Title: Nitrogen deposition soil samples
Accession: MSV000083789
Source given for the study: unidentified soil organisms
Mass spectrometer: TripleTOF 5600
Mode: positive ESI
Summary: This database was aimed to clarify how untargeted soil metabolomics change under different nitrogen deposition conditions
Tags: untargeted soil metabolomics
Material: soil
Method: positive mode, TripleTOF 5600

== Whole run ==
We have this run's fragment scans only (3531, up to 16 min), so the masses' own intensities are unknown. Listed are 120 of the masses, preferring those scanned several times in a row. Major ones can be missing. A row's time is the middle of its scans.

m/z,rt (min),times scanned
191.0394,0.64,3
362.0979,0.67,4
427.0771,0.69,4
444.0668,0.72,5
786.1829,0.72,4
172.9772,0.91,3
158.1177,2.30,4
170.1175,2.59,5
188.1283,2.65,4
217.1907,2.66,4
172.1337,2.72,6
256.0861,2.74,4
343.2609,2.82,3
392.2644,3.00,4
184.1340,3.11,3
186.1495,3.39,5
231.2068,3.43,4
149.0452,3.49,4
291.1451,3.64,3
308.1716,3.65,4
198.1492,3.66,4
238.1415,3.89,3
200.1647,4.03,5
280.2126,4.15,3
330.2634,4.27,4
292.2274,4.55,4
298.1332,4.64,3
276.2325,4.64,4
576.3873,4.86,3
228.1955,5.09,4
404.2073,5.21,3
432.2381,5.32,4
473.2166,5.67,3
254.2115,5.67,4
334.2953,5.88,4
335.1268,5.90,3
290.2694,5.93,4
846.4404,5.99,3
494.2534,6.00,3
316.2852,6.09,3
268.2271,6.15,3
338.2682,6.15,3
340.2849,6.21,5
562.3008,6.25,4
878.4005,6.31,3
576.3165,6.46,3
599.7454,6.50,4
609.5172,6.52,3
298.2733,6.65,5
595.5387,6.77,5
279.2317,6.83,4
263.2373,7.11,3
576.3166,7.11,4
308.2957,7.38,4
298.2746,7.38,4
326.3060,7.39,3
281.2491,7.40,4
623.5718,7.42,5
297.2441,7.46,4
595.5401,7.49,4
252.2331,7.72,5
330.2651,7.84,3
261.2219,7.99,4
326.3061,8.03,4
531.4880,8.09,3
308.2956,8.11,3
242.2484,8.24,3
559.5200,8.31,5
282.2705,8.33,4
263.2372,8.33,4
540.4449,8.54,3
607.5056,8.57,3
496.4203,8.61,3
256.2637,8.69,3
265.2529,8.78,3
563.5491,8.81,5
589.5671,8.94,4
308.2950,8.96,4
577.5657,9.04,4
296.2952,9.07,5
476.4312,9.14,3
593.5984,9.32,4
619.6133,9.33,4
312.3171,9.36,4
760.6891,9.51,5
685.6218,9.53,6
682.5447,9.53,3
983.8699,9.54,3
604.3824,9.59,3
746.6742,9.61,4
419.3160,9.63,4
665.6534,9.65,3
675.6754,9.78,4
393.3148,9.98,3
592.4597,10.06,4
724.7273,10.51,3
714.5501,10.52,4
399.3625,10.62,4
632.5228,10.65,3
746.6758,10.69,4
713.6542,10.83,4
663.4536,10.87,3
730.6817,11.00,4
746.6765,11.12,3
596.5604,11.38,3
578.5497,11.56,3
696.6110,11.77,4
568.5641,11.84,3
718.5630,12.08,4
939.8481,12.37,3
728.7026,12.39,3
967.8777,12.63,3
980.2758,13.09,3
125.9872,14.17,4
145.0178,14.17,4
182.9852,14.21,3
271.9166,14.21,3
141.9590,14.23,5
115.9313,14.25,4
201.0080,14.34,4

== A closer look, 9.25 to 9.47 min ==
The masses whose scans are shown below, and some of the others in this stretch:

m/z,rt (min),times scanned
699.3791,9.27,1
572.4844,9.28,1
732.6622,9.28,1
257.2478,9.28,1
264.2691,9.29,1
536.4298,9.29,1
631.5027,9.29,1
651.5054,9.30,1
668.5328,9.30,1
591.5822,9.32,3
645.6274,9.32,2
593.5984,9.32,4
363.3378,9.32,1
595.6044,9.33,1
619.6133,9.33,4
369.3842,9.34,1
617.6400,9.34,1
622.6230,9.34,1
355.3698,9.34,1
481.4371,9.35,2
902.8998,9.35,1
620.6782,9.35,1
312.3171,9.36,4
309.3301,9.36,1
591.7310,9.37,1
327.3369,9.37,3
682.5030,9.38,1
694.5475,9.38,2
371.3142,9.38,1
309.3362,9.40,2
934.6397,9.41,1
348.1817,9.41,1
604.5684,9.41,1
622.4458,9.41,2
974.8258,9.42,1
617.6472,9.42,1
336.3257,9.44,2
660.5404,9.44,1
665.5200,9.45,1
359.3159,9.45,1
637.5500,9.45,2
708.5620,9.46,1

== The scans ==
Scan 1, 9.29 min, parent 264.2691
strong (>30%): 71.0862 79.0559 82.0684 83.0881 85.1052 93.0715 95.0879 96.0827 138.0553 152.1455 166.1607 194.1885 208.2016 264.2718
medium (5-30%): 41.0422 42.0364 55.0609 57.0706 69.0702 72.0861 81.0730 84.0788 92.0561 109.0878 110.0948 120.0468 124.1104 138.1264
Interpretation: By mass alone: 166.1607 C11H20N+, 71.0862 C5H11+, 69.0702 C5H9+, 57.0706 C4H9+.

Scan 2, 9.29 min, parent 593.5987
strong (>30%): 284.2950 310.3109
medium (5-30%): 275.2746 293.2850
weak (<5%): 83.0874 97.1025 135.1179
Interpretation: Tentative composition C38H77N2O2+. (p = 0.86).
Peak assignments:
  275.2746 C20H35+
  284.2950 C18H38NO+
  293.2850 C20H37O+
  310.3109 C20H40NO+

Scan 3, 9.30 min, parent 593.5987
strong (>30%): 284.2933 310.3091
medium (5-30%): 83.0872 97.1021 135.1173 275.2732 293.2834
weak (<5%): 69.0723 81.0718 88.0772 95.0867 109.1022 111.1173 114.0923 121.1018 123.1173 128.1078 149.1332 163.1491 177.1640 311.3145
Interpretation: Tentative composition C38H77N2O2+. (p = 0.86).
Peak assignments:
  95.0867 C7H11+
  97.1021 C7H13+
  135.1173 C10H15+
  149.1332 C11H17+
  275.2732 C20H35+
  284.2933 C18H38NO+
  293.2834 C20H37O+
  310.3091 C20H40NO+

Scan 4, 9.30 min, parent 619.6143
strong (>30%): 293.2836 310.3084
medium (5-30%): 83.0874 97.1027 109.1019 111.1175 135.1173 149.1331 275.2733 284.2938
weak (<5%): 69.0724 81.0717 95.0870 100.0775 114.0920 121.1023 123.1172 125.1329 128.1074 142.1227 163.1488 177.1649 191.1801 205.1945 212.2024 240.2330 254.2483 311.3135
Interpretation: The ion is C40H79N2O2+.

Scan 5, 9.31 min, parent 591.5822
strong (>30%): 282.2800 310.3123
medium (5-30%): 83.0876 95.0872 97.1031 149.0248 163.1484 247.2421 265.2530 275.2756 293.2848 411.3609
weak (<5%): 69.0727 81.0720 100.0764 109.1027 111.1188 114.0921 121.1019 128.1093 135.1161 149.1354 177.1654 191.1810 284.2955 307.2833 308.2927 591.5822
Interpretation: Tentative composition C38H75N2O2+. (p = 0.68).
Peak assignments:
  109.1027 C8H13+
  114.0921 C6H12NO+
  135.1161 C10H15+
  163.1484 C12H19+
  177.1654 C13H21+
  247.2421 C18H31+
  265.2530 C18H33O+
  275.2756 C20H35+
  282.2800 C18H36NO+
  293.2848 C20H37O+
  310.3123 C20H40NO+
  591.5822 precursor

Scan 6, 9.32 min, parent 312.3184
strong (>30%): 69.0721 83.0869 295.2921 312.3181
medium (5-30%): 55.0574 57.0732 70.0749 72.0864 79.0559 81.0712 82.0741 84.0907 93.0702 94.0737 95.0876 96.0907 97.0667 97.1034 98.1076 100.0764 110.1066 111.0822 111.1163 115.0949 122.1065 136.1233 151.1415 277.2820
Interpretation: Neutral losses: NH3 to 295.2921, H2O + NH3 to 277.2820. By mass alone: 111.1163 C8H15+, 93.0702 C7H9+, 83.0869 C6H11+, 81.0712 C6H9+.

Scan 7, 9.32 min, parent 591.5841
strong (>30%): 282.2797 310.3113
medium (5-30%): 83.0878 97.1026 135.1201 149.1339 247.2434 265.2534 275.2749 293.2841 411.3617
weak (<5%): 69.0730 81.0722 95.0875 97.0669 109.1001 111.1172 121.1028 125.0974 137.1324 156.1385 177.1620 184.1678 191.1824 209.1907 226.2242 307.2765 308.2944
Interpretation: Tentative composition C38H75N2O2+. (p = 0.68).
Peak assignments:
  97.1026 C7H13+
  111.1172 C8H15+
  149.1339 C11H17+
  247.2434 C18H31+
  265.2534 C18H33O+
  275.2749 C20H35+
  282.2797 C18H36NO+
  293.2841 C20H37O+
  307.2765 C19H35N2O+
  308.2944 C20H38NO+
  310.3113 C20H40NO+

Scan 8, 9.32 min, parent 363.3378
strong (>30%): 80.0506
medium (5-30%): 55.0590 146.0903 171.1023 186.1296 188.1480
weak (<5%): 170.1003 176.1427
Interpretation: Candidate ion formulas, none certain: C23H43N2O+, score 0.72. Top candidate: [M+H]+ of C23H42N2O. Assuming C23H43N2O+: assigned ions: 186.1296 C13H16N+, 80.0506 C5H6N+.

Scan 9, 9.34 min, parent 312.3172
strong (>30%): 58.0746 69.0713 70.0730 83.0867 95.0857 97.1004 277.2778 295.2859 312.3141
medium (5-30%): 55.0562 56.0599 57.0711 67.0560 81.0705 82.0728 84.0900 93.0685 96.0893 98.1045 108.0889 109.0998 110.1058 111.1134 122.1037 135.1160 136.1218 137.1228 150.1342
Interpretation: By mass alone: 97.1004 C7H13+, 95.0857 C7H11+, 83.0867 C6H11+, 81.0705 C6H9+, 69.0713 C5H9+, 57.0711 C4H9+.

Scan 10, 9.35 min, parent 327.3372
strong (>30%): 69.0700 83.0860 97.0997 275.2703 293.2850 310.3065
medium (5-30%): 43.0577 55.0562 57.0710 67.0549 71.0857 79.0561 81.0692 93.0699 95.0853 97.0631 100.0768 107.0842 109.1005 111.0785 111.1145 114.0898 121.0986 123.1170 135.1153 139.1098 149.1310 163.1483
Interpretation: Tentative composition C20H43N2O+. This spectrum alone may not be enough to confirm it.

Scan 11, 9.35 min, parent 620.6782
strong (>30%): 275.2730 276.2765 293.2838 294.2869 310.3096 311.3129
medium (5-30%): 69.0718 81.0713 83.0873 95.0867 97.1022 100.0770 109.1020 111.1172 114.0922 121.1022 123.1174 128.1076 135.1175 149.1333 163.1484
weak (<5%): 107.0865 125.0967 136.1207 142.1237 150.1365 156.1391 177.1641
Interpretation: By mass alone: 163.1484 C12H19+, 149.1333 C11H17+, 135.1175 C10H15+, 123.1174 C9H15+, 121.1022 C9H13+, 111.1172 C8H15+, 109.1020 C8H13+, 100.0770 C5H10NO+, 97.1022 C7H13+, 95.0867 C7H11+, 81.0713 C6H9+.

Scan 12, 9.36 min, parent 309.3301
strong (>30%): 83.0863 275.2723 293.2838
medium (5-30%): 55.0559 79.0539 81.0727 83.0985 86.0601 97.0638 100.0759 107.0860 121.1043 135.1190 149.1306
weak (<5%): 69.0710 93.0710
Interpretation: By mass alone: 107.0860 C8H11+, 86.0601 C4H8NO+, 83.0863 C6H11+.

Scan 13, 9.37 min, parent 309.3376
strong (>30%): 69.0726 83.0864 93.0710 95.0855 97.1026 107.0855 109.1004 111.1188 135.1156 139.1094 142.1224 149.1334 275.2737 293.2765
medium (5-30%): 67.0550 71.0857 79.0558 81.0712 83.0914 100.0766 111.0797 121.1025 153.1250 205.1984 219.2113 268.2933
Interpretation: By mass alone: 107.0855 C8H11+, 100.0766 C5H10NO+, 97.1026 C7H13+, 95.0855 C7H11+, 93.0710 C7H9+, 83.0864 C6H11+, 81.0712 C6H9+, 71.0857 C5H11+, 67.0550 C5H7+.

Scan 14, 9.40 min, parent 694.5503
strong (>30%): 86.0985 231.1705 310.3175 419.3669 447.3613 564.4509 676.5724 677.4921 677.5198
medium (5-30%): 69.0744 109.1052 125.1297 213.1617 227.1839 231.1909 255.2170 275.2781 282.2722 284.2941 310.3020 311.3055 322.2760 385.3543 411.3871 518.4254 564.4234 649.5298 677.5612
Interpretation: Neutral losses: CH3NO to 649.5298.

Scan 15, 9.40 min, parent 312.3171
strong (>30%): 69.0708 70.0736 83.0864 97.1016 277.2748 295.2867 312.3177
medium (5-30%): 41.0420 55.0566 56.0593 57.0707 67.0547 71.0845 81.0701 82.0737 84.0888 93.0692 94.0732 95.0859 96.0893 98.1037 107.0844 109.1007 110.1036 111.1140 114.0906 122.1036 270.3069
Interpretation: Neutral losses: C2H2O to 270.3069. By mass alone: 97.1016 C7H13+, 95.0859 C7H11+, 83.0864 C6H11+, 81.0701 C6H9+, 71.0845 C5H11+, 69.0708 C5H9+, 67.0547 C5H7+, 57.0707 C4H9+.

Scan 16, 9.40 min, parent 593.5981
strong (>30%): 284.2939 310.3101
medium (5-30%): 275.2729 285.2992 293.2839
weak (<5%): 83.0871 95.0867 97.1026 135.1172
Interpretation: Tentative composition C38H77N2O2+. (p = 0.86).
Peak assignments:
  275.2729 C20H35+
  284.2939 C18H38NO+
  293.2839 C20H37O+
  310.3101 C20H40NO+

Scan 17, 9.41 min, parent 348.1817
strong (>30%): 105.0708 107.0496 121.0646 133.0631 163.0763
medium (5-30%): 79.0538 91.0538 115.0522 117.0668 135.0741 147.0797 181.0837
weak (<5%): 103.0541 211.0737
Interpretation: Likely formula C19H22O5 ([M+NH4]+, ion C19H26NO5+). (p = 0.73).
Peak assignments:
  79.0538 C6H7+
  91.0538 C7H7+
  105.0708 C8H9+
  107.0496 C7H7O+
  121.0646 C8H9O+
  147.0797 C10H11O+
  163.0763 C10H11O2+
Possible structures for C19H22O5 [M+NH4]+ (probability):
  0.18 OCC(O)COc1ccc(Cc2ccc(OCC3CO3)cc2)cc1
  0.06 OCC(O)COc1ccccc1Cc1ccccc1OCC1CO1
  0.05 OCC(O)COc1ccccc1Cc1ccc(OCC2CO2)cc1
  0.71 none of these

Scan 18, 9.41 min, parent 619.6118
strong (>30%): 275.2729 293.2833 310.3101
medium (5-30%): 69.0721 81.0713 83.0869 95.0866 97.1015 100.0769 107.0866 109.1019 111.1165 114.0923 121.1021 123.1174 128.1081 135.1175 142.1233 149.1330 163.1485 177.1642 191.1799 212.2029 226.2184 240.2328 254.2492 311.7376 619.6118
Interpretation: The ion is C40H79N2O2+. (p = 0.93).
Peak assignments:
  81.0713 C6H9+
  83.0869 C6H11+
  95.0866 C7H11+
  97.1015 C7H13+
  100.0769 C5H10NO+
  107.0866 C8H11+
  109.1019 C8H13+
  111.1165 C8H15+
  114.0923 C6H12NO+
  121.1021 C9H13+
  123.1174 C9H15+
  128.1081 C7H14NO+
  135.1175 C10H15+
  142.1233 C8H16NO+
  149.1330 C11H17+
  163.1485 C12H19+
  177.1642 C13H21+
  191.1799 C14H23+
  212.2029 C13H26NO+
  226.2184 C14H28NO+
  240.2328 C15H30NO+
  254.2492 C16H32NO+
  275.2729 C20H35+
  293.2833 C20H37O+
  310.3101 C20H40NO+
  619.6118 precursor

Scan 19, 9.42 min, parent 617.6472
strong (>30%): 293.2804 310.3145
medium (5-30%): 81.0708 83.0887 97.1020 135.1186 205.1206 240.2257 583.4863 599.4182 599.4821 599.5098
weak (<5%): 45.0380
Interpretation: By mass alone: 97.1020 C7H13+, 81.0708 C6H9+.

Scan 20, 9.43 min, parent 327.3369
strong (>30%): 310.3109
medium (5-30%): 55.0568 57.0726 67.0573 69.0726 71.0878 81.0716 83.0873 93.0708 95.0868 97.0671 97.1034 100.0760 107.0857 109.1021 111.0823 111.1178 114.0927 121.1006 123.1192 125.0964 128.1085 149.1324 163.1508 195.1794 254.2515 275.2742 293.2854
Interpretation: Tentative composition C20H43N2O+. This spectrum alone may not be enough to confirm it. Some main peaks are unassigned, so the spectrum may be mixed.

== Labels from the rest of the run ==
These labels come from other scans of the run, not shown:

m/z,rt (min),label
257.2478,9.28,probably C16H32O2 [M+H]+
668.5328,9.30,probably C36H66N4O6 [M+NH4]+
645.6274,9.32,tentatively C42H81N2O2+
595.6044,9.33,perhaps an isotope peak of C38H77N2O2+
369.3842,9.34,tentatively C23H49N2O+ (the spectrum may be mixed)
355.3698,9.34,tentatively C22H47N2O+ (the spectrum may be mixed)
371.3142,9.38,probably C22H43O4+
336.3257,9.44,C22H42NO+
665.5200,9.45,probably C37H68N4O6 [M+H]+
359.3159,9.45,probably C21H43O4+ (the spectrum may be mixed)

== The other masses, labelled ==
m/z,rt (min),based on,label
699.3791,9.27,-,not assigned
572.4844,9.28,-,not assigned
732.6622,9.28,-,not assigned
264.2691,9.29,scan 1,not assigned
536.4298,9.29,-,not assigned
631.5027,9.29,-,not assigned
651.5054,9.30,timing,probably [M+H]+ of the molecule that gives 668.5328 (C36H66N4O6)
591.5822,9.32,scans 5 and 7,tentatively C38H75N2O2+
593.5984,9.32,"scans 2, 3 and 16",tentatively C38H77N2O2+
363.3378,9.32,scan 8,not assigned
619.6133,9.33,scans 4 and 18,probably C40H79N2O2+
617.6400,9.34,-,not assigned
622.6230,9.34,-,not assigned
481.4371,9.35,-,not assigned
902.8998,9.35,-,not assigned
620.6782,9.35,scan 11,not assigned
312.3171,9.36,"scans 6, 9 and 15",not assigned
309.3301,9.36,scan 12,not assigned
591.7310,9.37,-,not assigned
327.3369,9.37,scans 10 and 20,tentatively C20H43N2O+
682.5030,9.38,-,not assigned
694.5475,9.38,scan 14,not assigned
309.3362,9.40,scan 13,not assigned
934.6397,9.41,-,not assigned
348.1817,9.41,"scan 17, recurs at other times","probably C19H22O5 [M+NH4]+ (perhaps background, or a peak's tail)"
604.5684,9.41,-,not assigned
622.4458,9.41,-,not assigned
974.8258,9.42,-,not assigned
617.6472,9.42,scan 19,not assigned
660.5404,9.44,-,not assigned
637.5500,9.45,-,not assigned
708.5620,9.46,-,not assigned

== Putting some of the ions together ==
- At 9.30 min, 2 masses probably come from one molecule, C36H66N4O6: 668.5328 [M+NH4]+ and 651.5054 [M+H]+.